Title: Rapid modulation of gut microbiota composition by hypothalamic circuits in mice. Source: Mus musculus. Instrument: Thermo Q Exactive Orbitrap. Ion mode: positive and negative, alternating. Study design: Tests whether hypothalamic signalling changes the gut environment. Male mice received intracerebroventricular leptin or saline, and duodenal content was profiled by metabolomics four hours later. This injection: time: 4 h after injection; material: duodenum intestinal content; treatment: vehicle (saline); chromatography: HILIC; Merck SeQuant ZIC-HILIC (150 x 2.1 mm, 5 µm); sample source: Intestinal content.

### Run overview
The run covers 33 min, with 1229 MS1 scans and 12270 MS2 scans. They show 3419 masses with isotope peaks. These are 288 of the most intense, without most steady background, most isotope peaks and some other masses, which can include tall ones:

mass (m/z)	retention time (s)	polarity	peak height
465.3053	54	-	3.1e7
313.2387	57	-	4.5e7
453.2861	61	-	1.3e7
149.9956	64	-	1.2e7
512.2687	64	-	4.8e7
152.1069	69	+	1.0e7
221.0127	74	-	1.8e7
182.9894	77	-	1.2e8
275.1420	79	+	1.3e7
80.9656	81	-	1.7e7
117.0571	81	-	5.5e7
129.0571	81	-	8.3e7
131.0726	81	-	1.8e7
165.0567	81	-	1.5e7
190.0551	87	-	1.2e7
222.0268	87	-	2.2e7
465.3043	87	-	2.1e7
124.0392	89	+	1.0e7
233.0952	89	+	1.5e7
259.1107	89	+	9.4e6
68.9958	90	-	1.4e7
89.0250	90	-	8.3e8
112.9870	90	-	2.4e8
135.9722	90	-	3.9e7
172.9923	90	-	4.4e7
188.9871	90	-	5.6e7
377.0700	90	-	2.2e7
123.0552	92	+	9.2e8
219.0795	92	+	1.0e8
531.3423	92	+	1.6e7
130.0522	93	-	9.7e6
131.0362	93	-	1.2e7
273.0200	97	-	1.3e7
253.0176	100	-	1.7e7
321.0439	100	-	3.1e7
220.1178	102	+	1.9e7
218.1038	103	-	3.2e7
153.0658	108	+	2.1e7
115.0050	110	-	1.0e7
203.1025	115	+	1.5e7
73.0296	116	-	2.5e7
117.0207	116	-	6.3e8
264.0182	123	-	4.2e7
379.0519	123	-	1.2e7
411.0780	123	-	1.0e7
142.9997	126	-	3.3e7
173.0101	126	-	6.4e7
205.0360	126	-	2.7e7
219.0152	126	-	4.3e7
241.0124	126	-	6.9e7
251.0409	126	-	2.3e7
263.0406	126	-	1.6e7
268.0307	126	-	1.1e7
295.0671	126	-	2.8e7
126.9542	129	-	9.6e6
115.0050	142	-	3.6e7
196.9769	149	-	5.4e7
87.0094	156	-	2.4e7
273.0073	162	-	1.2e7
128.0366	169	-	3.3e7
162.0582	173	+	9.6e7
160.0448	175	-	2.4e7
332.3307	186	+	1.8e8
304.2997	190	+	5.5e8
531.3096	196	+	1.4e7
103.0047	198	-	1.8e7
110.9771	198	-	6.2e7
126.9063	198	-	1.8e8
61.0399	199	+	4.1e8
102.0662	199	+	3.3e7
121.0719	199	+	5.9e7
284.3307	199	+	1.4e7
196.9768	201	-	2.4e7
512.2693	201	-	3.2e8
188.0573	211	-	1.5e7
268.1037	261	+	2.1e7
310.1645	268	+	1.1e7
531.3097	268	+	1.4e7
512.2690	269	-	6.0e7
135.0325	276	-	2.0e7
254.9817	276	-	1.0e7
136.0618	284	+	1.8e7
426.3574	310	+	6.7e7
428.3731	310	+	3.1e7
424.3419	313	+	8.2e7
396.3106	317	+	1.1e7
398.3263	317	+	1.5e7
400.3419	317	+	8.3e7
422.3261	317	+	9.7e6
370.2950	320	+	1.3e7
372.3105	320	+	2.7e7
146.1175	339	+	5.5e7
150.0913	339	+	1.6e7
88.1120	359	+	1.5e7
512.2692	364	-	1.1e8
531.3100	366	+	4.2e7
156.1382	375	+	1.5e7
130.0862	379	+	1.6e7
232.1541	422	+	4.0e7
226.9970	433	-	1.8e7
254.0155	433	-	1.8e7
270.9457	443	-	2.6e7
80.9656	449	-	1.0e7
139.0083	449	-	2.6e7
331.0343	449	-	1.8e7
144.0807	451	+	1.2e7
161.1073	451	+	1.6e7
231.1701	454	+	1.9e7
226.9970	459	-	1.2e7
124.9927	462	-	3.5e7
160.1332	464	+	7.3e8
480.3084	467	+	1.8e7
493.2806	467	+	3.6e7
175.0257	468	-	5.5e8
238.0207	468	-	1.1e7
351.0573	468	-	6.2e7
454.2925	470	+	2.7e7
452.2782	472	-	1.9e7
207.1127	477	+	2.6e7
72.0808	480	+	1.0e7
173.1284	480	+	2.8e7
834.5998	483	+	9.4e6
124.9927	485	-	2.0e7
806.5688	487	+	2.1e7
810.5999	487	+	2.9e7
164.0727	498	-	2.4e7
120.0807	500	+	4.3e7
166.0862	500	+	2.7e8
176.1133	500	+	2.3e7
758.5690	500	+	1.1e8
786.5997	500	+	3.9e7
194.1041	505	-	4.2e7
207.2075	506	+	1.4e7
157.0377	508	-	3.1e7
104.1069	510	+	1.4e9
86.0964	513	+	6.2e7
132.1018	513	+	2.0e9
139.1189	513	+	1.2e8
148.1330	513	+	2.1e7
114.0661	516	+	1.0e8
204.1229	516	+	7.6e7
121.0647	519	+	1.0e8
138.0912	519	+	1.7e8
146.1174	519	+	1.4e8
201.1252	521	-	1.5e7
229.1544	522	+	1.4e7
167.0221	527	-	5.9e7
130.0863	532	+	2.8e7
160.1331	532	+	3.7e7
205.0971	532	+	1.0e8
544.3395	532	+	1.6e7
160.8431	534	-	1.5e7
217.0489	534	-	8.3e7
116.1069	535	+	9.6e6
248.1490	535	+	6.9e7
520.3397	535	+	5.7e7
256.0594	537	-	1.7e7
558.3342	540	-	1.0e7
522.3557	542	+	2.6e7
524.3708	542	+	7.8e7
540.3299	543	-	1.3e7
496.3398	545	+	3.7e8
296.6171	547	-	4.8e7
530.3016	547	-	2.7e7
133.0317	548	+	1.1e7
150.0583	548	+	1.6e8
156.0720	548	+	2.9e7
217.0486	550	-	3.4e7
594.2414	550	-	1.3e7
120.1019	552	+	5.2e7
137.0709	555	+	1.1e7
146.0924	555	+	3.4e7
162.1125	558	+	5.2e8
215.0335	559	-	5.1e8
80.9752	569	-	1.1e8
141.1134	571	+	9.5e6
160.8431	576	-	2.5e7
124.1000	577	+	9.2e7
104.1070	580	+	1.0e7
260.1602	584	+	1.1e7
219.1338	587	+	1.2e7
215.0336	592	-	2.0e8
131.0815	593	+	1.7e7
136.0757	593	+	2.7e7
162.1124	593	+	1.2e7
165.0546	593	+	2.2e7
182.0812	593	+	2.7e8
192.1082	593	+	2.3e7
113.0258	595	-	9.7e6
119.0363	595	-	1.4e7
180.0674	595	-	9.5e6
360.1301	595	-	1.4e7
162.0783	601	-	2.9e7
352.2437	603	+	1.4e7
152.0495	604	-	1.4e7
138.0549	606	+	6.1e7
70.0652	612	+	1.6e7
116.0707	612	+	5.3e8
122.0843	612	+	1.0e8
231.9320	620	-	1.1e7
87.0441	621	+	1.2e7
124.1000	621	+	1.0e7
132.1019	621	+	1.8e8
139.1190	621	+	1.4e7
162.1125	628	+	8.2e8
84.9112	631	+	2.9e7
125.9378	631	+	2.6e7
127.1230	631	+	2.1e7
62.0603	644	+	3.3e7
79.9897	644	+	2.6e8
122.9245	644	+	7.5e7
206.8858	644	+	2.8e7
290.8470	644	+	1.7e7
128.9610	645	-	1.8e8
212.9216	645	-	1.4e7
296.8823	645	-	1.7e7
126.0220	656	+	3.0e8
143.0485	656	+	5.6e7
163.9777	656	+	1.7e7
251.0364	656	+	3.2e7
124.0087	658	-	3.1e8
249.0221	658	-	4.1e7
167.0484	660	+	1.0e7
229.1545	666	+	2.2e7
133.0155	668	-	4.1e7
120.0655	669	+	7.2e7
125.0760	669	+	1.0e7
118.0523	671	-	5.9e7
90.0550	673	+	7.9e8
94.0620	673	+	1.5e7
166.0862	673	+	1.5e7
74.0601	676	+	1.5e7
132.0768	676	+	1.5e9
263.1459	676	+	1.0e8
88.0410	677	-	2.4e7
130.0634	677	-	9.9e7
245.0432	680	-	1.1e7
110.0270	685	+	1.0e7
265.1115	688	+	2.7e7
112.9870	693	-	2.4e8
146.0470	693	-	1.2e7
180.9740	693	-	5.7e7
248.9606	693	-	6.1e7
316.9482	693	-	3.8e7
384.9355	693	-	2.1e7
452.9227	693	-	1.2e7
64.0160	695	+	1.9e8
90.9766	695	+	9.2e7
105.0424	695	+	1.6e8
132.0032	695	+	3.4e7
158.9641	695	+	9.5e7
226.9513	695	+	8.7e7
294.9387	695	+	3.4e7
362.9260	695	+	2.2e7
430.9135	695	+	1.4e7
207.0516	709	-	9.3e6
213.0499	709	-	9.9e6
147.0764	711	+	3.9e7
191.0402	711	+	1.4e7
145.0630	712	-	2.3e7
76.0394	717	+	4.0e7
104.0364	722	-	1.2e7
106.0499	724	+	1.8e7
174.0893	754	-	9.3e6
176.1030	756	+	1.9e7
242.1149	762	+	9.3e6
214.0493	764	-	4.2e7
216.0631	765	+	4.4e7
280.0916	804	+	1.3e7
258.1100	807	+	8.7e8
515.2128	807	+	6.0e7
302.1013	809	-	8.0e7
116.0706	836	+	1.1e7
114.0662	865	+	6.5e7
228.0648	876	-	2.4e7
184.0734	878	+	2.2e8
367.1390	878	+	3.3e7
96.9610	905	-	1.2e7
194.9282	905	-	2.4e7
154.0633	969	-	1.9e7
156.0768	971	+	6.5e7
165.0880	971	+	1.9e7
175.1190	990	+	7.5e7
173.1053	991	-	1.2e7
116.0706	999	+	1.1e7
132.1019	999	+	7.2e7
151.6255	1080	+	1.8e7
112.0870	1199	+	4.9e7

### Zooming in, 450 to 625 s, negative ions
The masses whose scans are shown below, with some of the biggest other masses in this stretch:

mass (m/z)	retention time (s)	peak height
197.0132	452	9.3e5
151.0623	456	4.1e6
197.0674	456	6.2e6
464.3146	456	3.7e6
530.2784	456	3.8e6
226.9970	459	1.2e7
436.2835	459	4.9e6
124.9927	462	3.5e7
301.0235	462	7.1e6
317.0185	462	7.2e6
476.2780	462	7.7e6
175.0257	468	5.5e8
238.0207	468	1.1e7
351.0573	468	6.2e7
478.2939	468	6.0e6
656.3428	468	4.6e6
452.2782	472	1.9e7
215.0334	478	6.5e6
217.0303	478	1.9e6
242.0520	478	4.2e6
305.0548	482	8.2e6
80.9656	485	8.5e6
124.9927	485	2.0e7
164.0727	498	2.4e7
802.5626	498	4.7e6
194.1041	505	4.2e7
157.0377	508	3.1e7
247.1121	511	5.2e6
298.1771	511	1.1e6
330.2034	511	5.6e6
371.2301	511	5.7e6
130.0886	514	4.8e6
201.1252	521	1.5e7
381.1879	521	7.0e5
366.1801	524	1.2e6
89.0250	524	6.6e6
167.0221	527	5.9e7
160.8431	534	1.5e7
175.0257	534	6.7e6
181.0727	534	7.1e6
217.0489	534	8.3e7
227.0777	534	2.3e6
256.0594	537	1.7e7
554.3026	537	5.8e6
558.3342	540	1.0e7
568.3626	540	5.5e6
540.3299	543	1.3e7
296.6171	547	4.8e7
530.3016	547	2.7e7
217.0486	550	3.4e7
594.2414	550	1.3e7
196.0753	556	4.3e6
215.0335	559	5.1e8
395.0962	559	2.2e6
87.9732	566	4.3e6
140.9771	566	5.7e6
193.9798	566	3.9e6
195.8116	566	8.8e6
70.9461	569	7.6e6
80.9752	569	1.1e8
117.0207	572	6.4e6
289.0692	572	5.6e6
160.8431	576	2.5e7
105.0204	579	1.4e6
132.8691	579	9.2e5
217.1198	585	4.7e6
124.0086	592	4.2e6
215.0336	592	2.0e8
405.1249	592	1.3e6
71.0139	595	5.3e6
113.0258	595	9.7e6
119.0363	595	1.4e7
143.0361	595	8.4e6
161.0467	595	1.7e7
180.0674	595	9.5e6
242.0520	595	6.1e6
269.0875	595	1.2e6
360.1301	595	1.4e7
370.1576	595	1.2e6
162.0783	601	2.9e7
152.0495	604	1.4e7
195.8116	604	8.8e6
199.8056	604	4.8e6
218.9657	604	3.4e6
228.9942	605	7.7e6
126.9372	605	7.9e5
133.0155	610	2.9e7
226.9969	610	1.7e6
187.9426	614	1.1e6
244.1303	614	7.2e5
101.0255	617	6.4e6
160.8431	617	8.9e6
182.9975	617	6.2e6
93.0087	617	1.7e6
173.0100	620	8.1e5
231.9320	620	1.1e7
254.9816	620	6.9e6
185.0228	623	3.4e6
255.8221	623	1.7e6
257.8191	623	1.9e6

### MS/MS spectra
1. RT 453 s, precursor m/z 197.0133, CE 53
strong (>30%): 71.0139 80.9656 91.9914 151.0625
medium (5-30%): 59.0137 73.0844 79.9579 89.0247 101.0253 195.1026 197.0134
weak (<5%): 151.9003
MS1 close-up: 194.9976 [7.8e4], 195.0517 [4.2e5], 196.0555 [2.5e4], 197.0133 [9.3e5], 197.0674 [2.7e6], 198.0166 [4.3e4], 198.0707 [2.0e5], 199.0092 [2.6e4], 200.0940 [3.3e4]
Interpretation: By mass alone: 89.0247 C3H5O3-, 71.0139 C3H3O2-, 59.0137 C2H3O2-. The spectrum may be mixed.

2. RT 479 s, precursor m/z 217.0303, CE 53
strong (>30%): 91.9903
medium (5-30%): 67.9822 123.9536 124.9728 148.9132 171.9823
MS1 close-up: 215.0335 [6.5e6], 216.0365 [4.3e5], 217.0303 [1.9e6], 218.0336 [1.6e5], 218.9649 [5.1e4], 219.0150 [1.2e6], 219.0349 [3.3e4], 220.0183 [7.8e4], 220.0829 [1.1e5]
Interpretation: Reads as inorganic or metal-containing ion. (p = 0.65)

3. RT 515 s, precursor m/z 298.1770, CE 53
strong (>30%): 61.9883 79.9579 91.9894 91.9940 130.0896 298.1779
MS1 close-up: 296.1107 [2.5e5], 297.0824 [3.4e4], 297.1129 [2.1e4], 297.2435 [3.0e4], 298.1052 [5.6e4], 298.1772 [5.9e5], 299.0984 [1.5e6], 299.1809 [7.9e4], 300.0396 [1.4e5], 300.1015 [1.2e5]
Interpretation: Tentative composition C14H24N3O4-. This ion alone may not settle the call.

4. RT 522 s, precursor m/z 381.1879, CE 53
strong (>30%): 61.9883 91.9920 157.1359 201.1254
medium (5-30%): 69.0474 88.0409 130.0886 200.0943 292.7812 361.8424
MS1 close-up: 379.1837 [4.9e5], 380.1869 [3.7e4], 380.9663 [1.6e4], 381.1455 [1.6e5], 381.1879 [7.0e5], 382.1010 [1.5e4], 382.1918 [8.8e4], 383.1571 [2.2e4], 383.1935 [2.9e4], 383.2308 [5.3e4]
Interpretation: Losses from the precursor: C6H12O6 to 201.1254. By mass alone: 88.0409 C3H6NO2-.

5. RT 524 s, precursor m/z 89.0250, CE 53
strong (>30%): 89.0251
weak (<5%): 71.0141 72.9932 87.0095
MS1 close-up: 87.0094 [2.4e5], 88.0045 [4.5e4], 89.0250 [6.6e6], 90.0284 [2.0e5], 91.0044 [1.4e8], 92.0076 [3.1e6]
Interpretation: Ion C3H5O3-, likely [M-H]- of C3H6O3; structure open. (p = 0.84).
Possible structures for C3H6O3 [M-H]- (probability): Lactic acid, CC(O)C(=O)O 0.24 | 1,1-dihydroxypropan-2-one, CC(=O)C(O)O 0.08 | Dihydroxyacetone, O=C(CO)CO 0.06 | prop-2-ene-1,1,2-triol, C=C(O)C(O)O 0.05 | 3,3-dihydroxypropanal, O=CCC(O)O 0.04 | something else 0.53
Assigned peaks: 89.0251: C3H5O3- (precursor) | 72.9932: C2HO3- (loss of CH4) | 71.0141: C3H3O2- (loss of H2O)

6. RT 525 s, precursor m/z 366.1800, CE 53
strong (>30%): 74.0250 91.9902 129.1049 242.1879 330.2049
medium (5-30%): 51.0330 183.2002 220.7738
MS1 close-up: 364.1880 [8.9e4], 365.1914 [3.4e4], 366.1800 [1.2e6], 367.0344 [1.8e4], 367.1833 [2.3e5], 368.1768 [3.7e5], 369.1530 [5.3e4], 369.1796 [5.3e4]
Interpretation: Ion C15H29ClN3O5-, likely [M+Cl]- of C15H29N3O5; structure open. (p = 0.95).
Possible structures for C15H29N3O5 [M+Cl]- (probability): Val-Leu-Thr, CC(C)CC(NC(=O)C(N)C(C)C)C(=O)NC(C(=O)O)C(C)O 0.11 | Val-Ile-Thr, CCC(C)C(NC(=O)C(N)C(C)C)C(=O)NC(C(=O)O)C(C)O 0.09 | something else 0.80
Assigned peaks: 242.1879: C12H24N3O2- | 91.9902: C2H3ClNO- | 74.0250: C2H4NO2-

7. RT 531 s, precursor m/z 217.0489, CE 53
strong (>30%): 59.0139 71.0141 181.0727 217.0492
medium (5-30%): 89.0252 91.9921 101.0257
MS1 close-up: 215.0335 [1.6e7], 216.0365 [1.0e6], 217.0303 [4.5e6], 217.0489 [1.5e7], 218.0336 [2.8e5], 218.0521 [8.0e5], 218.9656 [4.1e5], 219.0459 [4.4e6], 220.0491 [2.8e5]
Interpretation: Level 3: C6H14O6 | [M+Cl]- | Mannitol or isomer | OCC(O)C(O)C(O)C(O)CO.
Assigned peaks: 217.0492: C6H14ClO6- (precursor) | 181.0727: C6H13O6- (loss of HCl) | 89.0252: C3H5O3- | 71.0141: C3H3O2- | 59.0139: C2H3O2-

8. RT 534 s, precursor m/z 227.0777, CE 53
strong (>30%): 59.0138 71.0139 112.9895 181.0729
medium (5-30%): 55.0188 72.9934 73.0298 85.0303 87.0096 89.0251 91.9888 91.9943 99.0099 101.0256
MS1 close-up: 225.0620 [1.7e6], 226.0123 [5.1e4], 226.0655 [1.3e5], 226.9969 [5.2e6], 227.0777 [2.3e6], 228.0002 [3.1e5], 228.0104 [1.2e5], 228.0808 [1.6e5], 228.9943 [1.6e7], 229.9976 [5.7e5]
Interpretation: Comes out with scan 7, and the two masses fit one molecule, C6H14O6, as [M+Cl]- there and [M+HCOO]- here. That would make the ion C7H15O8-.
Assigned peaks: 181.0729: C6H13O6- (loss of CH2O2) | 89.0251: C3H5O3- | 87.0096: C3H3O3- | 85.0303: C4H5O2- | 73.0298: C3H5O2- | 72.9934: C2HO3- | 71.0139: C3H3O2- | 59.0138: C2H3O2- | 55.0188: C3H3O-

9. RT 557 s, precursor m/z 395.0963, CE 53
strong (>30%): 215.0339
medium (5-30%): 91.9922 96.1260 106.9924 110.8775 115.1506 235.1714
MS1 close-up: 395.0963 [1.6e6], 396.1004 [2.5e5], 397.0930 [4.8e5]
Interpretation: Losses from the precursor: C6H12O6 to 215.0339.

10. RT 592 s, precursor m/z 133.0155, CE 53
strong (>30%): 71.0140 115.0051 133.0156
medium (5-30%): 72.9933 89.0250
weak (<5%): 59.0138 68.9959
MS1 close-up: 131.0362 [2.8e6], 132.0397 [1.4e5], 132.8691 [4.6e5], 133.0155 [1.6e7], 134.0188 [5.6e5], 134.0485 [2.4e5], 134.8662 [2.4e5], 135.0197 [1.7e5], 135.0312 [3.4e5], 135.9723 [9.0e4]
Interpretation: Tentative composition C5HN4O-. A better scan would help confirm this.

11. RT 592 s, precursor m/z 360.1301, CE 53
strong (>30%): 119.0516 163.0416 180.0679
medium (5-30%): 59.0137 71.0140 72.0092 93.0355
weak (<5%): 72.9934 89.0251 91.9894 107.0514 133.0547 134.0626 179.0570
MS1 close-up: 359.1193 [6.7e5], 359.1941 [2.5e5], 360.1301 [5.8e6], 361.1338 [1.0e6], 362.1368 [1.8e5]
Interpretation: Losses from the precursor: C6H12O6 to 180.0679. By mass alone: 72.0092 C2H2NO2-, 71.0140 C3H3O2-, 59.0137 C2H3O2-.

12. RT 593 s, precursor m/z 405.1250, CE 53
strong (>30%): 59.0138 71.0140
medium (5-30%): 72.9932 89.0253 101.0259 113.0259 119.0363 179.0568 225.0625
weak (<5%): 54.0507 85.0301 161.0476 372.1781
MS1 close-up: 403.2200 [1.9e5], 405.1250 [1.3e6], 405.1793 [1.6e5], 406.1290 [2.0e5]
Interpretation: Losses from the precursor: C6H12O6 to 225.0625. By mass alone: 119.0363 C5H3N4-, 72.9932 C2HO3-, 71.0140 C3H3O2-, 59.0138 C2H3O2-.

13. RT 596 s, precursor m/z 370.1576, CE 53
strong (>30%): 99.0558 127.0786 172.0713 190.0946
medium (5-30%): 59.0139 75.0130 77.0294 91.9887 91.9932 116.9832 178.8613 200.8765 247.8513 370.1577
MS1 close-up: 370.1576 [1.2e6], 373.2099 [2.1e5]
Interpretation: Losses from the precursor: C6H12O6 to 190.0946. By mass alone: 59.0139 C2H3O2-.

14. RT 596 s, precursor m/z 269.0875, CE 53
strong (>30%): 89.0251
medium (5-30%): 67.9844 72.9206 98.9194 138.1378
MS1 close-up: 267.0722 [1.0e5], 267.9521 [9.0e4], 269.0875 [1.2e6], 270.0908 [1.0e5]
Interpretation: Ion formula C9H17O9-; adduct and structure open. (p = 0.93).
Assigned peaks: 89.0251: C3H5O3-

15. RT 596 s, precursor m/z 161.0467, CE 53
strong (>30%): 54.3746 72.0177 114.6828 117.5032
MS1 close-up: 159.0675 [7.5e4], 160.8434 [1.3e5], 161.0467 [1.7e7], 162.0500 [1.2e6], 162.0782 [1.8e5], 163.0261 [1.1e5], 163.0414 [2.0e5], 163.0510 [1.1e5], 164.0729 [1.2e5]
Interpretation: Tentative composition C7H5N4O-. This ion alone may not settle the call. Some main peaks are unassigned, so the spectrum may be mixed.

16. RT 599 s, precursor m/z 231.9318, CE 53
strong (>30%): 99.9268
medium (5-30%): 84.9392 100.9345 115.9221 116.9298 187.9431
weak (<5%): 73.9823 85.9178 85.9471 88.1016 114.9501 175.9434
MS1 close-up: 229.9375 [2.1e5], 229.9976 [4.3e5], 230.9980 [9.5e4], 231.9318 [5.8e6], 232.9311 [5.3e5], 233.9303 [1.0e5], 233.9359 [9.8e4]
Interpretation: Reads as inorganic or metal-containing ion. (p = 0.80)

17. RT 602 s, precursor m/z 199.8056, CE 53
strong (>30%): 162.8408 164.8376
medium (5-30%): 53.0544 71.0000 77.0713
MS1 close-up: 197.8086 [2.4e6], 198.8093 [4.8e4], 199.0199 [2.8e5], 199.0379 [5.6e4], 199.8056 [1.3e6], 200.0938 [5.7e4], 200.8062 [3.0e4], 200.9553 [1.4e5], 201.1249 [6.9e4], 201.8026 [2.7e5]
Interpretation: Reads as inorganic or metal-containing ion. A better scan would help confirm this. (p = 0.74)

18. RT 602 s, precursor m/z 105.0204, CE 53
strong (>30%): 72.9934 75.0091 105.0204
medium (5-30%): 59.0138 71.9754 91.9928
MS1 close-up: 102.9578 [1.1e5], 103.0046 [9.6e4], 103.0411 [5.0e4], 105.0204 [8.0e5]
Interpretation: Losses from the precursor: CH2O to 75.0091, CH4O to 72.9934. By mass alone: 75.0091 C2H3O3-, 72.9934 C2HO3-, 59.0138 C2H3O2-.

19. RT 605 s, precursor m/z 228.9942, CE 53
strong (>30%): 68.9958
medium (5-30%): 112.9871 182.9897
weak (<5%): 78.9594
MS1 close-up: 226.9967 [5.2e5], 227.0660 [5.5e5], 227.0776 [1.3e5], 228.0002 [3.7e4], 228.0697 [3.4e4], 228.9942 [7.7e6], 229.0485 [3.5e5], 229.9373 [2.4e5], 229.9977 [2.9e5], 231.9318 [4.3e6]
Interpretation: Tentative composition C4H3F6O4-. (p = 0.84).
Assigned peaks: 182.9897: C3HF6O2- (loss of CH2O2) | 68.9958: CF3-

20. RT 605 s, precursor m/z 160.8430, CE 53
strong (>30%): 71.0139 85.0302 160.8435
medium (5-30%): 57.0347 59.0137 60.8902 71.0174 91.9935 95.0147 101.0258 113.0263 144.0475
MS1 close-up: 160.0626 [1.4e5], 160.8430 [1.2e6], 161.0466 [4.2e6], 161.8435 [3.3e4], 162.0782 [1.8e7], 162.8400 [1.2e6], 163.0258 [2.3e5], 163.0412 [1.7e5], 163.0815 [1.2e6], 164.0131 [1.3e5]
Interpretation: No confident match or formula. The spectrum may be mixed.

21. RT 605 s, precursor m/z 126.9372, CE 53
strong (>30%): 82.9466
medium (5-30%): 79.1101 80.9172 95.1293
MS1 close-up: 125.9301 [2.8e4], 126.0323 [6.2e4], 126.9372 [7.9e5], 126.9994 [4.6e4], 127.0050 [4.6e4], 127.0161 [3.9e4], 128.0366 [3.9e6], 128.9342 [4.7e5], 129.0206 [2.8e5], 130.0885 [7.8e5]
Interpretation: Reads as inorganic or metal-containing ion. (p = 0.65)

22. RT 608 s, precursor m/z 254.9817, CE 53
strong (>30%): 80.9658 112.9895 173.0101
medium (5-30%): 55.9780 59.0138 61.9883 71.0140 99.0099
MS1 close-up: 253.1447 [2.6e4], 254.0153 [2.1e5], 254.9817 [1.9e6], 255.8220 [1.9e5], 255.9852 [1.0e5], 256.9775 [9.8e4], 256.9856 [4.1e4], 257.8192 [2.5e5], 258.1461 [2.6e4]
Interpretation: Tentative composition C6H7O9S-.

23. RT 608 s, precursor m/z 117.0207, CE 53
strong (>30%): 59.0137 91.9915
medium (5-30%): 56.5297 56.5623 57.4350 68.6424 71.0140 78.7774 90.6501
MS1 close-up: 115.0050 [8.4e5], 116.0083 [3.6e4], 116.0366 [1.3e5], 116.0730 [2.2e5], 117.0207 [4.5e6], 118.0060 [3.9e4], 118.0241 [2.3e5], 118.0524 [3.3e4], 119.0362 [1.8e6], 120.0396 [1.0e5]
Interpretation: Ion formula C5HN4-; adduct and structure open. This ion alone may not settle the call. Some main peaks are unassigned, so the spectrum may be mixed.

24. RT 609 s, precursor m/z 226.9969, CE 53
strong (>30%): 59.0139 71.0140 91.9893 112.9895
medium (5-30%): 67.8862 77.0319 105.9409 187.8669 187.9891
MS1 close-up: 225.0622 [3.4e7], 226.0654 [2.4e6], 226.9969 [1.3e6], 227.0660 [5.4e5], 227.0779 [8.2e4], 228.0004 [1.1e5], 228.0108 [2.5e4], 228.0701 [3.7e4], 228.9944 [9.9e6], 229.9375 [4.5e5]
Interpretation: By mass alone: 71.0140 C3H3O2-, 59.0139 C2H3O2-.

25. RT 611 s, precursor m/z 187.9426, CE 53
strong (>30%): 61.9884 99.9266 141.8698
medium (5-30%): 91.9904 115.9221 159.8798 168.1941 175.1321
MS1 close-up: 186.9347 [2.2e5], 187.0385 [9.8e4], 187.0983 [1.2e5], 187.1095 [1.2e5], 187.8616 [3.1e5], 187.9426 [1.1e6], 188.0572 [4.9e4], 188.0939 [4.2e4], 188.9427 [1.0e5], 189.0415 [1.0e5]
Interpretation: Reads as inorganic or metal-containing ion. (p = 0.80)

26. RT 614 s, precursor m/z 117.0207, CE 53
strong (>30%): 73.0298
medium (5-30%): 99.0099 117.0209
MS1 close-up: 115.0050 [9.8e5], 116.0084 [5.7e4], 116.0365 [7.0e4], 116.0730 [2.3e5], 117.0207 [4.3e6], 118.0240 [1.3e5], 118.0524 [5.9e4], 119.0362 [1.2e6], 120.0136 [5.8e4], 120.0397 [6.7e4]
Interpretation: Tentative composition C5HN4-. This ion alone may not settle the call.

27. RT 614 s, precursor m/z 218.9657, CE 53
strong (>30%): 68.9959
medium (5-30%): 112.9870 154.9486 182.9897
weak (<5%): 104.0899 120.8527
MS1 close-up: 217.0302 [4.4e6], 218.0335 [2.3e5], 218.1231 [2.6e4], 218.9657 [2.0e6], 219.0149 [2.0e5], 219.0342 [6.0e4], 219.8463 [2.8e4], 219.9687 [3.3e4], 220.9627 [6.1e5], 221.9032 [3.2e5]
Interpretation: Ion C3H2ClF6O2-, likely [M+Cl]- of C3H2F6O2; structure open. (p = 0.84).
Possible structures for C3H2F6O2 [M+Cl]- (probability): 1,1,1,3,3,3-hexafluoropropane-2,2-diol, OC(O)(C(F)(F)F)C(F)(F)F 0.57 | something else 0.43
Assigned peaks: 182.9897: C3HF6O2- (loss of HCl) | 68.9959: CF3-

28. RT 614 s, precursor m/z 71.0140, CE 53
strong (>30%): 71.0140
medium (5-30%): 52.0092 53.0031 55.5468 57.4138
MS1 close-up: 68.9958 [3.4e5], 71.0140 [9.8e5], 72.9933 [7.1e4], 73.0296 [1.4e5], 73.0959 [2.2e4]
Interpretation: Tentative composition C3H3O2-.

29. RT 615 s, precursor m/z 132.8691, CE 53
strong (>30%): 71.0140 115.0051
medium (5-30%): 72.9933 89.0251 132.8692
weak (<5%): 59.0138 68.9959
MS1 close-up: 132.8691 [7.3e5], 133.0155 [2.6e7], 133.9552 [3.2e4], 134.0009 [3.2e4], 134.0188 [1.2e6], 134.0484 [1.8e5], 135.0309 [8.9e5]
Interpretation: Not annotated. The spectrum may be mixed.

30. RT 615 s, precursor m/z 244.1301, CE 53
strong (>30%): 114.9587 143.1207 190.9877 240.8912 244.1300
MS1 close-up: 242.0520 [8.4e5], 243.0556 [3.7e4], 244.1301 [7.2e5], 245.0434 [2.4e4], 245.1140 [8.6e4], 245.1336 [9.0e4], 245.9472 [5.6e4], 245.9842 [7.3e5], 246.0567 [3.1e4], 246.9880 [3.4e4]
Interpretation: Tentative composition C10H18N3O4-. A better scan would help confirm this. Some main peaks are unassigned, so the spectrum may be mixed.

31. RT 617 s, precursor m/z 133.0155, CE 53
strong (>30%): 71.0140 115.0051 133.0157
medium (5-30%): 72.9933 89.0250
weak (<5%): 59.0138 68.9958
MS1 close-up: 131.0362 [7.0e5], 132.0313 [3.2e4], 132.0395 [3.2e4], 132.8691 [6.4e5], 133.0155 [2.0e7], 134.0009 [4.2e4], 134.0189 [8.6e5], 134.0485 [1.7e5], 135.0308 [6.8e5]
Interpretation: Tentative composition C5HN4O-. A better scan would help confirm this.

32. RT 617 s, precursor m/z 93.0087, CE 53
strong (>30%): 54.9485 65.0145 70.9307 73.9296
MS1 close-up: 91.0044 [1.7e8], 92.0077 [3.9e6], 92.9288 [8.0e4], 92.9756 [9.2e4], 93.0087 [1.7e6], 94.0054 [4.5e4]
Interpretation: Reads as inorganic or metal-containing ion. (p = 0.65)

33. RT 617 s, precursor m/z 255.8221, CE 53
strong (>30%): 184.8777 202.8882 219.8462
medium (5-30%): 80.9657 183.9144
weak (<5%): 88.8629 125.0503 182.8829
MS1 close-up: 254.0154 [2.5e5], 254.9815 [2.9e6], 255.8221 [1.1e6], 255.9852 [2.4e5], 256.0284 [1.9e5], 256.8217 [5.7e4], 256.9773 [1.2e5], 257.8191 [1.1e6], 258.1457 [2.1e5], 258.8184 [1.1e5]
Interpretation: Reads as inorganic or metal-containing ion. (p = 0.80)

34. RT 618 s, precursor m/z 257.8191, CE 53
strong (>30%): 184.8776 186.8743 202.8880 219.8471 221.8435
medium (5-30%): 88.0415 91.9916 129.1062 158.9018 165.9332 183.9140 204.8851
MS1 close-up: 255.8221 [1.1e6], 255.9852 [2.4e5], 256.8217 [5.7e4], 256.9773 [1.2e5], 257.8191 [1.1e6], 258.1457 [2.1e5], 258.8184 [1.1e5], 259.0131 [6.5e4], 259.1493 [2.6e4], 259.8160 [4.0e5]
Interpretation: Reads as inorganic or metal-containing ion. (p = 0.80)

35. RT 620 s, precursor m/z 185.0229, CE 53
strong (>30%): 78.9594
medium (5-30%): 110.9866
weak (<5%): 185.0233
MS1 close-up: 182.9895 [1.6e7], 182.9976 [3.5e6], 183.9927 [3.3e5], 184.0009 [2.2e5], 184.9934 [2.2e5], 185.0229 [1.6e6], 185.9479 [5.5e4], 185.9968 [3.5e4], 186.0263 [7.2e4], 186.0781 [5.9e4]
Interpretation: Reads as inorganic or metal-containing ion. (p = 0.80)

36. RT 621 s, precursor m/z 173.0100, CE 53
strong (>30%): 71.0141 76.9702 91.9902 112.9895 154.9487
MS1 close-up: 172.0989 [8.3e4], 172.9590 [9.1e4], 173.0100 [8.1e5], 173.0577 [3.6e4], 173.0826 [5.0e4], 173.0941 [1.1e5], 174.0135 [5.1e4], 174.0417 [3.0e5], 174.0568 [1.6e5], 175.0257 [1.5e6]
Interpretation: Tentative composition C6H5O6-.

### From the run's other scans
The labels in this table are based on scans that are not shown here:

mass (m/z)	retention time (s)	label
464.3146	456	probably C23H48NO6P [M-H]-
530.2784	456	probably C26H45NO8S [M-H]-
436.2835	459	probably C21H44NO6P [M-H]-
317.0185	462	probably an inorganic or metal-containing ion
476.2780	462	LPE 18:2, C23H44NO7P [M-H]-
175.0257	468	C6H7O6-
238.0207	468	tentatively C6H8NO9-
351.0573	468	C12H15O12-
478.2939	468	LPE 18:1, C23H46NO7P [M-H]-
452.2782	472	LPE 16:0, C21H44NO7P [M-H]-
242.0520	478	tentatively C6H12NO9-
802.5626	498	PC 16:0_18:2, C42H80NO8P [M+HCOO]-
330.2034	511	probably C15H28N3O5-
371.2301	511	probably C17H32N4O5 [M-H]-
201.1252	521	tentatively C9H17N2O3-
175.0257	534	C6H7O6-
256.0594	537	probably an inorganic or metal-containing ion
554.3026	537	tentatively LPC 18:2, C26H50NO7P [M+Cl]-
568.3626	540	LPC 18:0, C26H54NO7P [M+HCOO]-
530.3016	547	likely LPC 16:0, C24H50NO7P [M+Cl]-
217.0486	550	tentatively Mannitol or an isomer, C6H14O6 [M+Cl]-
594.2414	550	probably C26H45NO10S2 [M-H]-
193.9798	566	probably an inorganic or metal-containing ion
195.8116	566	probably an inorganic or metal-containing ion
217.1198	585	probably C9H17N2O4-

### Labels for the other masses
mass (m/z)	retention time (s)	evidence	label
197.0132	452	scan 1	no label
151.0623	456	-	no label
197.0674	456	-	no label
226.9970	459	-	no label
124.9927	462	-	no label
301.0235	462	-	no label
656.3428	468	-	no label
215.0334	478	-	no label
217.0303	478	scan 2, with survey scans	probably an isotope peak of 215.0334
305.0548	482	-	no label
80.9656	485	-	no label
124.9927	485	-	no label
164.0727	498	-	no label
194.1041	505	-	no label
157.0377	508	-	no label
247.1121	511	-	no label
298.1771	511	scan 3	tentatively C14H24N3O4-
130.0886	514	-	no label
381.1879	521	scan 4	no label
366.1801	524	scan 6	probably C15H29N3O5 [M+Cl]-
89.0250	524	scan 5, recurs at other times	probably C3H6O3 [M-H]- (perhaps background, or a peak's tail)
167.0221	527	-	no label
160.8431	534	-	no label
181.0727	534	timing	probably [M-H]- of the molecule that gives 217.0489 (tentatively Mannitol or an isomer)
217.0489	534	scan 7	tentatively Mannitol or an isomer, C6H14O6 [M+Cl]-
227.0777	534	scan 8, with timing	probably [M+HCOO]- of the molecule that gives 217.0489 (tentatively Mannitol or an isomer)
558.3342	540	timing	probably [M+Cl]- of the molecule that gives 568.3626 (LPC 18:0)
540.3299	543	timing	probably [M+HCOO]- of the molecule that gives 530.3016 (likely LPC 16:0)
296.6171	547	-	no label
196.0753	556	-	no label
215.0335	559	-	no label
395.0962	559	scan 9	no label
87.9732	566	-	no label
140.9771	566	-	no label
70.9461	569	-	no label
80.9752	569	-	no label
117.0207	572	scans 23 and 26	probably C5HN4- (the spectrum may be mixed)
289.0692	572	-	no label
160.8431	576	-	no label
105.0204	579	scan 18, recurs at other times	no label (perhaps background, or a peak's tail)
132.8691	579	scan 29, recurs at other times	no label (perhaps background, or a peak's tail)
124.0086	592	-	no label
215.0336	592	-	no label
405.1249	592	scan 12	no label
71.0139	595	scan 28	tentatively C3H3O2-
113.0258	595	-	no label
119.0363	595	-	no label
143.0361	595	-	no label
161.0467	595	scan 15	tentatively C7H5N4O- (the spectrum may be mixed)
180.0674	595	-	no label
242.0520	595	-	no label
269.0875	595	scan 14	C9H17O9-
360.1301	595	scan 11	no label
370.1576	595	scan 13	no label
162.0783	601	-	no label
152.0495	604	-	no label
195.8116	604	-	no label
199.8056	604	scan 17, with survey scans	probably an isotope peak of 197.8086
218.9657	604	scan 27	probably C3H2F6O2 [M+Cl]-
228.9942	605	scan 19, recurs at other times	tentatively C4H3F6O4- (perhaps background, or a peak's tail)
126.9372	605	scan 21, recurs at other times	probably an inorganic or metal-containing ion (perhaps background, or a peak's tail)
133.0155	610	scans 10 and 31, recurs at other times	tentatively C5HN4O- (perhaps background, or a peak's tail)
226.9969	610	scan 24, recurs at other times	no label (perhaps background, or a peak's tail)
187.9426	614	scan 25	probably an inorganic or metal-containing ion
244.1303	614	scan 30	tentatively C10H18N3O4- (the spectrum may be mixed)
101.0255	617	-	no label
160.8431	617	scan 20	no label
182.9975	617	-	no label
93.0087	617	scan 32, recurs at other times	probably an inorganic or metal-containing ion (perhaps background, or a peak's tail)
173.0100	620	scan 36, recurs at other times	tentatively C6H5O6- (perhaps background, or a peak's tail)
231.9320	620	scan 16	probably an inorganic or metal-containing ion
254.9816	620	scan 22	tentatively C6H7O9S-
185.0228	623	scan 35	probably an inorganic or metal-containing ion
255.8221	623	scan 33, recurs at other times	probably an inorganic or metal-containing ion (perhaps background, or a peak's tail)
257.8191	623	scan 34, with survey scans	probably an isotope peak of 255.8221

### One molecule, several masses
- At 534 s, 3 masses probably come from one molecule, tentatively Mannitol or an isomer (C6H14O6): 217.0489 [M+Cl]-, 181.0727 [M-H]- and 227.0777 [M+HCOO]-.
- At 540 s, 2 masses probably come from one molecule, LPC 18:0 (C26H54NO7P): 568.3626 [M+HCOO]- and 558.3342 [M+Cl]-.
- At 547 s, 2 masses probably come from one molecule, likely LPC 16:0 (C24H50NO7P): 530.3016 [M+Cl]- and 540.3299 [M+HCOO]-.